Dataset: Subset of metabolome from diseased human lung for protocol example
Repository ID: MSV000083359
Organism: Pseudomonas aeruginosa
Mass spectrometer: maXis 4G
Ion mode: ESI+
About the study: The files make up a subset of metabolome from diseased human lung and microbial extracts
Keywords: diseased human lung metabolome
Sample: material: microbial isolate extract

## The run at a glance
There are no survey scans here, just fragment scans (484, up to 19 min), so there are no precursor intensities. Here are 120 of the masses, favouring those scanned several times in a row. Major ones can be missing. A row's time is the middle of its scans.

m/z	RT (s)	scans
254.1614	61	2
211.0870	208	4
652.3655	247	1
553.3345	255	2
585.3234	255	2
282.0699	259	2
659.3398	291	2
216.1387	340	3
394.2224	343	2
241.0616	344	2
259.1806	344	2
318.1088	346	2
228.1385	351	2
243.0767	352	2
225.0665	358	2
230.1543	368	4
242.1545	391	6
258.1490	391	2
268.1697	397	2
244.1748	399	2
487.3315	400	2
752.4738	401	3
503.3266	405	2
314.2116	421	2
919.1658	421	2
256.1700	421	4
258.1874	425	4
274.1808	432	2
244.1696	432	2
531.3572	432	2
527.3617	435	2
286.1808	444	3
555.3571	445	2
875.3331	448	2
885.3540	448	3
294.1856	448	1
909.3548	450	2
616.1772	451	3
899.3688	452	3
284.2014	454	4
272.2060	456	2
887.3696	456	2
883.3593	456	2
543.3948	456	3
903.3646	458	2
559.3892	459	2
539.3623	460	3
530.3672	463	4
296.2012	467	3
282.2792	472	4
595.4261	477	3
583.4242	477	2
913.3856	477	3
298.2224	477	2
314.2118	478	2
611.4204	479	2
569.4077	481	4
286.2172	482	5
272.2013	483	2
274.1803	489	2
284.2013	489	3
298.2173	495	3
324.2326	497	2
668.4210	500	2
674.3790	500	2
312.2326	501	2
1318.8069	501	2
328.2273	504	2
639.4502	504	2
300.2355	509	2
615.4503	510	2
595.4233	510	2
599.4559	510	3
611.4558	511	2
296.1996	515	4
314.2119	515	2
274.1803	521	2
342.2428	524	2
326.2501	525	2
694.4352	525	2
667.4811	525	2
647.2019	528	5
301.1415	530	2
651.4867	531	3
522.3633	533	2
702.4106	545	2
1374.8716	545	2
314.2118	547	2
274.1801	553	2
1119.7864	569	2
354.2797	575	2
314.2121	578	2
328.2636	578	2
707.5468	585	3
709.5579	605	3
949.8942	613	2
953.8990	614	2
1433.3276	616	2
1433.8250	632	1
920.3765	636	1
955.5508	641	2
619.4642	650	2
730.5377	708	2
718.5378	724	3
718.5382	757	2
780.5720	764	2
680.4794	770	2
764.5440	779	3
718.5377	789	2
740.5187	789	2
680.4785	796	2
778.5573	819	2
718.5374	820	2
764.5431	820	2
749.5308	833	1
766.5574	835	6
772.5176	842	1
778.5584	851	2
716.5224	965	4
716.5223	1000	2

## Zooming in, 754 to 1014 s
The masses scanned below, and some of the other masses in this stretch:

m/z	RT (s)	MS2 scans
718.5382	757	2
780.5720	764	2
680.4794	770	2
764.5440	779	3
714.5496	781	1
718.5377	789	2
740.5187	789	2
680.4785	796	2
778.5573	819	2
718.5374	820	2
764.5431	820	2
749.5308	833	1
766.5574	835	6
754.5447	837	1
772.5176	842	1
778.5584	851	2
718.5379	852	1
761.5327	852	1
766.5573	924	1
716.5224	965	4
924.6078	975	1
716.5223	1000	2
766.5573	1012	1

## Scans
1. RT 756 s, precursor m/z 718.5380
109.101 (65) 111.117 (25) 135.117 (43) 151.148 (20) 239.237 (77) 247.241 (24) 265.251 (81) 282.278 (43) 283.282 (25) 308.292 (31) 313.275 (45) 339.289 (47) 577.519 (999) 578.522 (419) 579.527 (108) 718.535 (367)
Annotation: Lipid: PE 34:1 (C39H76NO8P, [M+H]+).
Fragment ions:
- 109.101: C8H13+
- 135.117: C10H15+
- 239.237: C16H31O+
- 282.278: C18H36NO+
- 313.275: C19H37O3+
- 339.289: C21H39O3+
- 577.519: C37H69O4+
- 718.535: C39H77NO8P+ precursor

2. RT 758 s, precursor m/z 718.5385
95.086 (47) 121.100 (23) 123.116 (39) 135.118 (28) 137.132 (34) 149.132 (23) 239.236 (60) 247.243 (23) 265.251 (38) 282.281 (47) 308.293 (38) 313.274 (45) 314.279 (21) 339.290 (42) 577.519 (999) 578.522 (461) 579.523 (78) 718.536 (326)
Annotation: PE 34:1, C39H76NO8P, [M+H]+; phosphatidylethanolamine by its class-specific fragments.
Fragment ions:
- 95.086: C7H11+
- 239.236: C16H31O+
- 282.281: C18H36NO+
- 313.274: C19H37O3+
- 339.290: C21H39O3+
- 577.519: C37H69O4+
- 718.536: C39H77NO8P+ precursor

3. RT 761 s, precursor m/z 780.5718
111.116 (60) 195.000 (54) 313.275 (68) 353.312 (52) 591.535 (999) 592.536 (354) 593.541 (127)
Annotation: [M+NH4]+ of PG 35:1, C41H79O10P (rule-based lipid annotation).
Fragment ions:
- 313.275: C19H37O3+
- 591.535: C38H71O4+

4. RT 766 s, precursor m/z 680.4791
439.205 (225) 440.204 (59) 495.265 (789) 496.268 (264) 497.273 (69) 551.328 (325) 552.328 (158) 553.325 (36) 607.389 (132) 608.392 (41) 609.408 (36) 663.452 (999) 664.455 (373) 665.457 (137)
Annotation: [M+NH4]+ of C42H63O4P; probably Tris(2,4-di-tert-butylphenyl)phosphate, CC(C)(C)c1ccc(OP(=O)(Oc2ccc(C(C)(C)C)cc2C(C)(C)C)Oc2ccc(C(C)(C)C)cc2C(C)(C)C)c(C(C)(C)C)c1 or a near isomer. Class: Organic phosphoric acids and derivatives.
Fragment ions:
- 439.205: C26H32O4P+
- 495.265: C30H40O4P+
- 551.328: C34H48O4P+
- 607.389: C38H56O4P+ (C4H11N lost)
- 663.452: C42H64O4P+ (NH3 lost)
Structure candidates for C42H63O4P [M+NH4]+, most likely first:
- 0.40 Tris(2,4-di-tert-butylphenyl)phosphate, CC(C)(C)c1ccc(OP(=O)(Oc2ccc(C(C)(C)C)cc2C(C)(C)C)Oc2ccc(C(C)(C)C)cc2C(C)(C)C)c(C(C)(C)C)c1
- 0.60 something else

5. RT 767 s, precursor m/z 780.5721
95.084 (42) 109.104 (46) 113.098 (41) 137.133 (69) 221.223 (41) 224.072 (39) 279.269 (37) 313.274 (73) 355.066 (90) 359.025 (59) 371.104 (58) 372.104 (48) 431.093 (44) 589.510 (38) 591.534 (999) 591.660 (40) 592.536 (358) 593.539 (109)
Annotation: Level 3: PG 35:1 | C41H79O10P | [M+NH4]+.
Fragment ions:
- 137.133: C10H17+
- 313.274: C19H37O3+
- 591.534: C38H71O4+

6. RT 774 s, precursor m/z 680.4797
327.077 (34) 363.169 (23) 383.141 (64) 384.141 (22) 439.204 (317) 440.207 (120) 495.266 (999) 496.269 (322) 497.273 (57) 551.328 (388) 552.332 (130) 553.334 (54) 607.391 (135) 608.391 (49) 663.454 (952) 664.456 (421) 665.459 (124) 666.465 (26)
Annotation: [M+NH4]+ of C42H63O4P, probably Tris(2,4-di-tert-butylphenyl)phosphate, CC(C)(C)c1ccc(OP(=O)(Oc2ccc(C(C)(C)C)cc2C(C)(C)C)Oc2ccc(C(C)(C)C)cc2C(C)(C)C)c(C(C)(C)C)c1.
Fragment ions:
- 383.141: C22H24O4P+
- 439.204: C26H32O4P+
- 495.266: C30H40O4P+
- 551.328: C34H48O4P+
- 607.391: C38H56O4P+ (C4H11N lost)
- 663.454: C42H64O4P+ (NH3 lost)
Structure candidates for C42H63O4P [M+NH4]+, most likely first:
- 0.76 Tris(2,4-di-tert-butylphenyl)phosphate, CC(C)(C)c1ccc(OP(=O)(Oc2ccc(C(C)(C)C)cc2C(C)(C)C)Oc2ccc(C(C)(C)C)cc2C(C)(C)C)c(C(C)(C)C)c1
- 0.24 something else

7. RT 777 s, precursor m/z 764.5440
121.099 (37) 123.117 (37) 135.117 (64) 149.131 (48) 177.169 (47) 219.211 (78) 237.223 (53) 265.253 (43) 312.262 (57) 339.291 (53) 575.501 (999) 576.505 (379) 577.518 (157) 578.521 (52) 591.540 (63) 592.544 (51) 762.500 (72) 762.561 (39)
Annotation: Level 3: PG 34:2 | C40H75O10P | [M+NH4]+.
Fragment ions:
- 135.117: C10H15+
- 219.211: C16H27+
- 265.253: C18H33O+
- 339.291: C21H39O3+
- 575.501: C37H67O4+
- 577.518: C37H69O4+
- 592.544: C34H75NO4P+

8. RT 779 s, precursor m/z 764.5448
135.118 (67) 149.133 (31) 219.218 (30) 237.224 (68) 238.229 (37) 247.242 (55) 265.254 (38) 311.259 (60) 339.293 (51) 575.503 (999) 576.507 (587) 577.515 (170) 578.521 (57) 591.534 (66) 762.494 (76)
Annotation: [M+NH4]+ of PG 34:2, C40H75O10P (rule-based lipid annotation).
Fragment ions:
- 135.118: C10H15+
- 247.242: C18H31+
- 311.259: C19H35O3+
- 575.503: C37H67O4+
- 591.534: C38H71O4+

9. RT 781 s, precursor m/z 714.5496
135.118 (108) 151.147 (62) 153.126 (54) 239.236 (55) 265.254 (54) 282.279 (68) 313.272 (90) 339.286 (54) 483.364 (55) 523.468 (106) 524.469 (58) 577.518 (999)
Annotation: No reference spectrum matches. Tentative formulas, best first: C38H77NNaO9+ 0.09. Fragments with one fitting formula: 135.118 C10H15+.

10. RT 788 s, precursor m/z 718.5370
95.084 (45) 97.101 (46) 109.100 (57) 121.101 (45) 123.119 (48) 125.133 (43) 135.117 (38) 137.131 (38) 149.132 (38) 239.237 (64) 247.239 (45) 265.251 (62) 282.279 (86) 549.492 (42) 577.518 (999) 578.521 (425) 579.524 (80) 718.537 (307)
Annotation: Lipid: PE 34:1 (C39H76NO8P, [M+H]+).
Fragment ions:
- 97.101: C7H13+
- 121.101: C9H13+
- 125.133: C9H17+
- 239.237: C16H31O+
- 282.279: C18H36NO+
- 577.518: C37H69O4+
- 718.537: C39H77NO8P+ precursor

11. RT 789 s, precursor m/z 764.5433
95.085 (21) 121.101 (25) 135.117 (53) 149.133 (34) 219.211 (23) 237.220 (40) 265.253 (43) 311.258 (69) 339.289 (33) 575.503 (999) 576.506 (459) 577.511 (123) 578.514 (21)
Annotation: phosphatidylglycerol (or its isomer BMP); PG 34:2; C40H75O10P; [M+NH4]+.
Fragment ions:
- 135.117: C10H15+
- 265.253: C18H33O+
- 311.258: C19H35O3+
- 575.503: C37H67O4+

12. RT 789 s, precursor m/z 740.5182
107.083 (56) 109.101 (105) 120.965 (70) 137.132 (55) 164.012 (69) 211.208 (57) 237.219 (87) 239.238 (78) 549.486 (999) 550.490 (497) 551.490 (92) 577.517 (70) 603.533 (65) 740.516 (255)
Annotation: Elutes with scan 10, and together they fit one molecule, C39H76NO8P, as [M+H]+ there and [M+Na]+ here. Lipid PE 34:1 (C39H76NO8P, [M+Na]+); chains and positions are not fixed. This ion alone may not settle the call.
Fragment ions:
- 109.101: C8H13+
- 137.132: C10H17+
- 237.219: C14H30NaO+
- 239.238: C16H31O+
- 603.533: C37H72NaO4+
- 740.516: C39H76NNaO8P+ precursor

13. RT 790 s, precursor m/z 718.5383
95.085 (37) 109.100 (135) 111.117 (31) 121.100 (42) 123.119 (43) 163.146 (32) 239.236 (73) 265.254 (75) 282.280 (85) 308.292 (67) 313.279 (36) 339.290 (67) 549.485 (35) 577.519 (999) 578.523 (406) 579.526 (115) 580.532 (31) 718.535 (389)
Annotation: Level 3: PE 34:1 | C39H76NO8P | [M+H]+.
Fragment ions:
- 121.100: C9H13+
- 239.236: C16H31O+
- 265.254: C18H33O+
- 282.280: C18H36NO+
- 339.290: C21H39O3+
- 577.519: C37H69O4+
- 718.535: C39H77NO8P+ precursor

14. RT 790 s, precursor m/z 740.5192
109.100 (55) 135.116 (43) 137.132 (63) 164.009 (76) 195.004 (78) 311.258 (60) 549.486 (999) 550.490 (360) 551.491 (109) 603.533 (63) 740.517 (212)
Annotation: Appears at about the same time as scan 10, and the two masses fit one molecule, C39H76NO8P, as [M+H]+ there and [M+Na]+ here. Lipid PE 34:1 (C39H76NO8P, [M+Na]+); chains and positions are not fixed. This ion alone may not settle the call.
Fragment ions:
- 135.116: C10H15+
- 137.132: C10H17+
- 164.009: C2H8NNaO4P+
- 195.004: C3H9NaO6P+
- 311.258: C19H35O3+
- 603.533: C37H72NaO4+
- 740.517: C39H76NNaO8P+ precursor

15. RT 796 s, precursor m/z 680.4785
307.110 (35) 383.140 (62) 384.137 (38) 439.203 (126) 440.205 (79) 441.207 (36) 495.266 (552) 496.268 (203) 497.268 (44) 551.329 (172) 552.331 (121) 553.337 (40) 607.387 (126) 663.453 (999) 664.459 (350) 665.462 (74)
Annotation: [M+NH4]+ of C42H63O4P; probably Tris(2,4-di-tert-butylphenyl)phosphate, CC(C)(C)c1ccc(OP(=O)(Oc2ccc(C(C)(C)C)cc2C(C)(C)C)Oc2ccc(C(C)(C)C)cc2C(C)(C)C)c(C(C)(C)C)c1 or a near isomer.
Fragment ions:
- 383.140: C22H24O4P+
- 439.203: C26H32O4P+
- 495.266: C30H40O4P+
- 551.329: C34H48O4P+
- 663.453: C42H64O4P+ (NH3 lost)
Structure candidates for C42H63O4P [M+NH4]+, most likely first:
- 0.39 Tris(2,4-di-tert-butylphenyl)phosphate, CC(C)(C)c1ccc(OP(=O)(Oc2ccc(C(C)(C)C)cc2C(C)(C)C)Oc2ccc(C(C)(C)C)cc2C(C)(C)C)c(C(C)(C)C)c1
- 0.61 something else

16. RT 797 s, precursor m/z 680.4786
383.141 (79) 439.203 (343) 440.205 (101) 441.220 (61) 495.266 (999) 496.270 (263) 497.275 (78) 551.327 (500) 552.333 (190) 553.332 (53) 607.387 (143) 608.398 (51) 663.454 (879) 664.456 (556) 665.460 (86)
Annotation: [M+NH4]+ of C42H63O4P, probably Tris(2,4-di-tert-butylphenyl)phosphate, CC(C)(C)c1ccc(OP(=O)(Oc2ccc(C(C)(C)C)cc2C(C)(C)C)Oc2ccc(C(C)(C)C)cc2C(C)(C)C)c(C(C)(C)C)c1.
Fragment ions:
- 383.141: C22H24O4P+
- 439.203: C26H32O4P+
- 441.220: C26H34O4P+
- 495.266: C30H40O4P+
- 551.327: C34H48O4P+
- 663.454: C42H64O4P+ (NH3 lost)
Structure candidates for C42H63O4P [M+NH4]+, most likely first:
- 0.83 Tris(2,4-di-tert-butylphenyl)phosphate, CC(C)(C)c1ccc(OP(=O)(Oc2ccc(C(C)(C)C)cc2C(C)(C)C)Oc2ccc(C(C)(C)C)cc2C(C)(C)C)c(C(C)(C)C)c1
- 0.17 something else

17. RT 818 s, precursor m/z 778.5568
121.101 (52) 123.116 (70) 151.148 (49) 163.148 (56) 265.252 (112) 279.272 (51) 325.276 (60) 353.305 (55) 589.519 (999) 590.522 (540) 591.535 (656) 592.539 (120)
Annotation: Lipid: PG 35:2 (C41H77O10P, [M+NH4]+).
Fragment ions:
- 121.101: C9H13+
- 151.148: C11H19+
- 163.148: C12H19+
- 265.252: C18H33O+
- 353.305: C22H41O3+
- 589.519: C38H69O4+
- 591.535: C38H71O4+

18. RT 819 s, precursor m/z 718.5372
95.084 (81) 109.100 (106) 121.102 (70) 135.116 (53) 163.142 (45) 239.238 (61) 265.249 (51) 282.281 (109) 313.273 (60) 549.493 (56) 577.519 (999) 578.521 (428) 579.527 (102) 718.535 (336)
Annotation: Level 3: PE 34:1 | C39H76NO8P | [M+H]+.
Fragment ions:
- 109.100: C8H13+
- 121.102: C9H13+
- 239.238: C16H31O+
- 282.281: C18H36NO+
- 313.273: C19H37O3+
- 577.519: C37H69O4+
- 718.535: C39H77NO8P+ precursor

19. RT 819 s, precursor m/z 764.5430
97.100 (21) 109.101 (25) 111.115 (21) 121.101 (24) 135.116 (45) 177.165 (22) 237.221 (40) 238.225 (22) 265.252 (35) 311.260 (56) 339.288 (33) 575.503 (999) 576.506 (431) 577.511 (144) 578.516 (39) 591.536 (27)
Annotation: Fragments are those of a phosphatidylglycerol (or its isomer BMP). Mass fits PG 34:2, C40H75O10P, as [M+NH4]+.
Fragment ions:
- 135.116: C10H15+
- 237.221: C16H29O+
- 311.260: C19H35O3+
- 575.503: C37H67O4+

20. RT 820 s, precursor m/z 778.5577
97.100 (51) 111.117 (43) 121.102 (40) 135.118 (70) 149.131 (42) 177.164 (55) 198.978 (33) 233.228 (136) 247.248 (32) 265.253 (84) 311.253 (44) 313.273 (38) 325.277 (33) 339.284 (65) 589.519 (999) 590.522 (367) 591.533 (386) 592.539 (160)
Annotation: [M+NH4]+ of PG 35:2, C41H77O10P (rule-based lipid annotation). Only the total of carbons and double bonds is known.
Fragment ions:
- 97.100: C7H13+
- 111.117: C8H15+
- 135.118: C10H15+
- 177.164: C13H21+
- 233.228: C17H29+
- 265.253: C18H33O+
- 589.519: C38H69O4+
- 591.533: C38H71O4+

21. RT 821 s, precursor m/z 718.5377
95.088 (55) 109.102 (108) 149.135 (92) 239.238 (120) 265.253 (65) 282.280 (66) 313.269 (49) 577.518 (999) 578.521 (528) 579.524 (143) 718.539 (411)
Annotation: PE 34:1, C39H76NO8P, [M+H]+; phosphatidylethanolamine by its class-specific fragments.
Fragment ions:
- 109.102: C8H13+
- 239.238: C16H31O+
- 265.253: C18H33O+
- 282.280: C18H36NO+
- 577.518: C37H69O4+
- 718.539: C39H77NO8P+ precursor

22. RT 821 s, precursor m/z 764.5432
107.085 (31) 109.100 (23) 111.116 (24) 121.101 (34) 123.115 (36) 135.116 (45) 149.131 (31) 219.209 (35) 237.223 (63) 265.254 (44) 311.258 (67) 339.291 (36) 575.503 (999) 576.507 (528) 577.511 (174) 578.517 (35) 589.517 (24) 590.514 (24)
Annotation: PG 34:2, C40H75O10P, [M+NH4]+; phosphatidylglycerol (or its isomer BMP) by its class-specific fragments.
Fragment ions:
- 135.116: C10H15+
- 237.223: C16H29O+
- 265.254: C18H33O+
- 311.258: C19H35O3+
- 575.503: C37H67O4+

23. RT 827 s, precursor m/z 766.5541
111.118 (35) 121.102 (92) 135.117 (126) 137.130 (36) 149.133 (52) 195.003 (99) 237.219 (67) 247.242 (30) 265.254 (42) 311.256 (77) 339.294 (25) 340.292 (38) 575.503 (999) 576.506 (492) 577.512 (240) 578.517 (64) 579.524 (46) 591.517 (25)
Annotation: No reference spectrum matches. No confident formula. Fragments with one fitting formula: 149.133 C11H17+, 135.117 C10H15+, 121.102 C9H13+.

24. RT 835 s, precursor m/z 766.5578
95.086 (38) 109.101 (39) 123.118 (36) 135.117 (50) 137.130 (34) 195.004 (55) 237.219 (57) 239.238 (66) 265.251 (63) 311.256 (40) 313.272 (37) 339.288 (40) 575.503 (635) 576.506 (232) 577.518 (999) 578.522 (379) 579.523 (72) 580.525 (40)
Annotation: phosphatidylglycerol (or its isomer BMP); PG 34:1; C40H77O10P; [M+NH4]+. Sum composition; the individual chains are not resolved.
Fragment ions:
- 135.117: C10H15+
- 239.238: C16H31O+
- 265.251: C18H33O+
- 575.503: C37H67O4+
- 577.518: C37H69O4+

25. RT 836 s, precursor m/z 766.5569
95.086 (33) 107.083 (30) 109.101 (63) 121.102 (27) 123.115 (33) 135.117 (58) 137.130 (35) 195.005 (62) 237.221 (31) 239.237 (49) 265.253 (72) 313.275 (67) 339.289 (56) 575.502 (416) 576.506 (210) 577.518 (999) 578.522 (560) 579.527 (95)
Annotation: Fragments are those of a phosphatidylglycerol (or its isomer BMP). Mass fits PG 34:1, C40H77O10P, as [M+NH4]+.
Fragment ions:
- 109.101: C8H13+
- 135.117: C10H15+
- 195.005: C5H8O6P+
- 239.237: C16H31O+
- 265.253: C18H33O+
- 313.275: C19H37O3+
- 339.289: C21H39O3+
- 575.502: C37H67O4+
- 577.518: C37H69O4+

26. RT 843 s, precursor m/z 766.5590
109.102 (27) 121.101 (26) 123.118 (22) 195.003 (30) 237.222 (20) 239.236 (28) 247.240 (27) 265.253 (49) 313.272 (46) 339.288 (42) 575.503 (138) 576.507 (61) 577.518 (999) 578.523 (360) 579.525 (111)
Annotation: phosphatidylglycerol (or its isomer BMP); PG 34:1; C40H77O10P; [M+NH4]+.
Fragment ions:
- 265.253: C18H33O+
- 313.272: C19H37O3+
- 339.288: C21H39O3+
- 575.503: C37H67O4+
- 577.518: C37H69O4+

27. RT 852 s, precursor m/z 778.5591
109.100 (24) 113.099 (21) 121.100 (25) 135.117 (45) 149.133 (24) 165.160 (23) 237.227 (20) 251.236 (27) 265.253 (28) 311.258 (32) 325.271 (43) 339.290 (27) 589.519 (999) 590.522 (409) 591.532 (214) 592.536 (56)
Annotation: PG 35:2, C41H77O10P, [M+NH4]+; phosphatidylglycerol (or its isomer BMP) by its class-specific fragments. Sum composition; the individual chains are not resolved.
Fragment ions:
- 135.117: C10H15+
- 589.519: C38H69O4+
- 591.532: C38H71O4+

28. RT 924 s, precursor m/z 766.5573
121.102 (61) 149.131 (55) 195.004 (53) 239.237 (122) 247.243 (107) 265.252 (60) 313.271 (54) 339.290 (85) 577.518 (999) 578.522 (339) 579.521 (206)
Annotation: Composition C40H81NO10P+; not identified further.
Fragment ions:
- 121.102: C9H13+
- 195.004: C5H8O6P+
- 239.237: C16H31O+
- 247.243: C18H31+
- 265.252: C18H33O+
- 339.290: C21H39O3+
- 577.518: C37H69O4+

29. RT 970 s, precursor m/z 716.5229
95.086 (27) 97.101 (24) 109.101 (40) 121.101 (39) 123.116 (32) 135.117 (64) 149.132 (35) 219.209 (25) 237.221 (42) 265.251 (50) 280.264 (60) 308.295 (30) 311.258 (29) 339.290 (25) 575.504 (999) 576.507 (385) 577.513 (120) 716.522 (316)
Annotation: phosphatidylethanolamine; PE 34:2; C39H74NO8P; [M+H]+.
Fragment ions:
- 109.101: C8H13+
- 135.117: C10H15+
- 237.221: C16H29O+
- 280.264: C18H34NO+
- 575.504: C37H67O4+
- 716.522: C39H75NO8P+ precursor

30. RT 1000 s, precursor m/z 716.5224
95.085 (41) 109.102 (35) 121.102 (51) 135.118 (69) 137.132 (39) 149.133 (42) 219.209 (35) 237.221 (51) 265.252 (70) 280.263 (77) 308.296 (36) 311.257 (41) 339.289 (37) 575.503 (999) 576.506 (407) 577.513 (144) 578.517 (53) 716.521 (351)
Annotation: Fragments are those of a phosphatidylethanolamine. Mass fits PE 34:2, C39H74NO8P, as [M+H]+.
Fragment ions:
- 95.085: C7H11+
- 121.102: C9H13+
- 135.118: C10H15+
- 149.133: C11H17+
- 237.221: C16H29O+
- 265.252: C18H33O+
- 280.263: C18H34NO+
- 311.257: C19H35O3+
- 575.503: C37H67O4+
- 716.521: C39H75NO8P+ precursor

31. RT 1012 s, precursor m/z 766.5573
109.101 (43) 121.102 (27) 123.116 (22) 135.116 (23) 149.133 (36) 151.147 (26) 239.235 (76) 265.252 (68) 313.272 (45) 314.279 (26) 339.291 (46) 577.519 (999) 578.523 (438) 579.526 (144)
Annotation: Lipid: PG 34:1 (C40H77O10P, [M+NH4]+).
Fragment ions:
- 109.101: C8H13+
- 265.252: C18H33O+
- 313.272: C19H37O3+
- 339.291: C21H39O3+
- 577.519: C37H69O4+

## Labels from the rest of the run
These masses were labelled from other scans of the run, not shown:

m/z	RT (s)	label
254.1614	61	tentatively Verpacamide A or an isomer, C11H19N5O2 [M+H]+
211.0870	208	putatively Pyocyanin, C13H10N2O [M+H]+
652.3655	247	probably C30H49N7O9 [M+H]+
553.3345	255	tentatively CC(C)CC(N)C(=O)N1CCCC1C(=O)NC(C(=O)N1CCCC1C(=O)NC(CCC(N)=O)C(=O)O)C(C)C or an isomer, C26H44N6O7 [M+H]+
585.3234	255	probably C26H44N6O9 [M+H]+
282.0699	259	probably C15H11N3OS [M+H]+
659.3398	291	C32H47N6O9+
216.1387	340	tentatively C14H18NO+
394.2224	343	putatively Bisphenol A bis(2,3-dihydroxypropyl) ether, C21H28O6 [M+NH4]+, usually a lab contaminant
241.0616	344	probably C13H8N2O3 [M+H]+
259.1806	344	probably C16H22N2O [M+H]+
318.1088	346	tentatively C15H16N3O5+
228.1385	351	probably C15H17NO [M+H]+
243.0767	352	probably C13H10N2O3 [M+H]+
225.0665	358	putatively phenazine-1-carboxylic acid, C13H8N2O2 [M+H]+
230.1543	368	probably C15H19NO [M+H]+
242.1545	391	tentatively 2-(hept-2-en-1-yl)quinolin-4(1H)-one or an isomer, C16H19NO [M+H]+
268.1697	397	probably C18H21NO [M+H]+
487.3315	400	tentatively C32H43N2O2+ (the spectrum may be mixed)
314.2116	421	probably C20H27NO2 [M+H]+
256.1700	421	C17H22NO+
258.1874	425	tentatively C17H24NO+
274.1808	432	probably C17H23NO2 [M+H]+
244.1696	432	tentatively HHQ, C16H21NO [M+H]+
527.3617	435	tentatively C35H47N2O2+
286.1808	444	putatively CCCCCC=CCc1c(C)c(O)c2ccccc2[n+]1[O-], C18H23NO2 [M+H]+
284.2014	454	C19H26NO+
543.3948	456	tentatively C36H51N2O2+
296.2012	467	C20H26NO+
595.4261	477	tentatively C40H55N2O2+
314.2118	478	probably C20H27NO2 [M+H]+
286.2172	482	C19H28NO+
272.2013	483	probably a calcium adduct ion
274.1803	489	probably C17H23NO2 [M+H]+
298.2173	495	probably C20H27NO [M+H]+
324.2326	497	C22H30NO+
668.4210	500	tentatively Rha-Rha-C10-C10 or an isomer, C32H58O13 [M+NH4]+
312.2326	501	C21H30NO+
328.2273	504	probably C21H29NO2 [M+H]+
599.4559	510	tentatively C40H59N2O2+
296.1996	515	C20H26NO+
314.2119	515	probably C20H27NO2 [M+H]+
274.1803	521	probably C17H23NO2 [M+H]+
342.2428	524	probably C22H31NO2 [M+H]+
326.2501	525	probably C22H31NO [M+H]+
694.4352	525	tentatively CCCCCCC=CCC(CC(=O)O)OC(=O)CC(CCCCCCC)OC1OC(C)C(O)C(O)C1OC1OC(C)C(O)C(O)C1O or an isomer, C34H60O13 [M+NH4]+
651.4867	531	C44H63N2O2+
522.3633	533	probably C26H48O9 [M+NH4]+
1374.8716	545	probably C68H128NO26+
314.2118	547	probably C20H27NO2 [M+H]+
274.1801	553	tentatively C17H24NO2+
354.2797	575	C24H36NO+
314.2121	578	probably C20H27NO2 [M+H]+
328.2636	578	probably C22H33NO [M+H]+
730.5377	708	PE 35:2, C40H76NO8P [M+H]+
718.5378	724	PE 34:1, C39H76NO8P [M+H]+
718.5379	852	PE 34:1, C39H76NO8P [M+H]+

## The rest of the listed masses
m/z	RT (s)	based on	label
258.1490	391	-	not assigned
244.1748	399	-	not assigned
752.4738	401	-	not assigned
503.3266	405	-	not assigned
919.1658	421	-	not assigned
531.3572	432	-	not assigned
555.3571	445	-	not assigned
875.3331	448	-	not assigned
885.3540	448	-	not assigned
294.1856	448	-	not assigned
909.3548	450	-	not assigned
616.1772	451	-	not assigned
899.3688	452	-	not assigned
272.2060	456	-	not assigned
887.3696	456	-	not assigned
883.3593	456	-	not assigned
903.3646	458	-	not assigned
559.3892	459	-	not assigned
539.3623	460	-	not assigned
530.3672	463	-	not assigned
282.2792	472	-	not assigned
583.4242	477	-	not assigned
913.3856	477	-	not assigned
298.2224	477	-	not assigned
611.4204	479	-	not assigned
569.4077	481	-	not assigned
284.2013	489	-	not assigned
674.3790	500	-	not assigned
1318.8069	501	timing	probably [2M+NH4]+ of the molecule that gives 668.4210 (tentatively Rha-Rha-C10-C10 or an isomer)
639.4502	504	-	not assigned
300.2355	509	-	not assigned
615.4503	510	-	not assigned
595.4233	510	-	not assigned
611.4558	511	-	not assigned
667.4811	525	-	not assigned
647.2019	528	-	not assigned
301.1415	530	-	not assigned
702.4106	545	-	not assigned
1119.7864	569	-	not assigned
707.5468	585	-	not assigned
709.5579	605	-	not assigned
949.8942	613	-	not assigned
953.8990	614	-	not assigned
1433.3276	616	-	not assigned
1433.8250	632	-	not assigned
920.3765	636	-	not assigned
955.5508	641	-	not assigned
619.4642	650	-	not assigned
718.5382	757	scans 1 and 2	PE 34:1, C39H76NO8P [M+H]+
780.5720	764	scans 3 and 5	PG 35:1 or its isomer BMP, C41H79O10P [M+NH4]+
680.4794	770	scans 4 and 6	likely Tris(2,4-di-tert-butylphenyl)phosphate or an isomer, C42H63O4P [M+NH4]+, usually a lab contaminant
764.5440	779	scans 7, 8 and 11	PG 34:2 or its isomer BMP, C40H75O10P [M+NH4]+
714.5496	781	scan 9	not assigned
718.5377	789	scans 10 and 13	PE 34:1, C39H76NO8P [M+H]+
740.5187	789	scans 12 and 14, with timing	probably [M+Na]+ of the molecule that gives 718.5377 (PE 34:1)
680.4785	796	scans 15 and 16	likely Tris(2,4-di-tert-butylphenyl)phosphate or an isomer, C42H63O4P [M+NH4]+, usually a lab contaminant
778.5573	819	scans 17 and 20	PG 35:2 or its isomer BMP, C41H77O10P [M+NH4]+
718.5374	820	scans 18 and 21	PE 34:1, C39H76NO8P [M+H]+
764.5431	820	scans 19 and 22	PG 34:2 or its isomer BMP, C40H75O10P [M+NH4]+
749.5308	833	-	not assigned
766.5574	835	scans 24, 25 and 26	PG 34:1 or its isomer BMP, C40H77O10P [M+NH4]+
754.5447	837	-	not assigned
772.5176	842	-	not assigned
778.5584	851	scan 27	PG 35:2 or its isomer BMP, C41H77O10P [M+NH4]+
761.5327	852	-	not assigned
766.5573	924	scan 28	C40H81NO10P+
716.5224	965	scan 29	PE 34:2, C39H74NO8P [M+H]+
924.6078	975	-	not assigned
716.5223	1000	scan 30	PE 34:2, C39H74NO8P [M+H]+
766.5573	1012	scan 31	PG 34:1 or its isomer BMP, C40H77O10P [M+NH4]+

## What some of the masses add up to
- At 500 s, 2 masses probably come from one molecule, tentatively Rha-Rha-C10-C10 or an isomer (C32H58O13): 668.4210 [M+NH4]+ and 1318.8069 [2M+NH4]+.
- At 789 s, 2 masses probably come from one molecule, PE 34:1 (C39H76NO8P): 718.5377 [M+H]+ and 740.5187 [M+Na]+.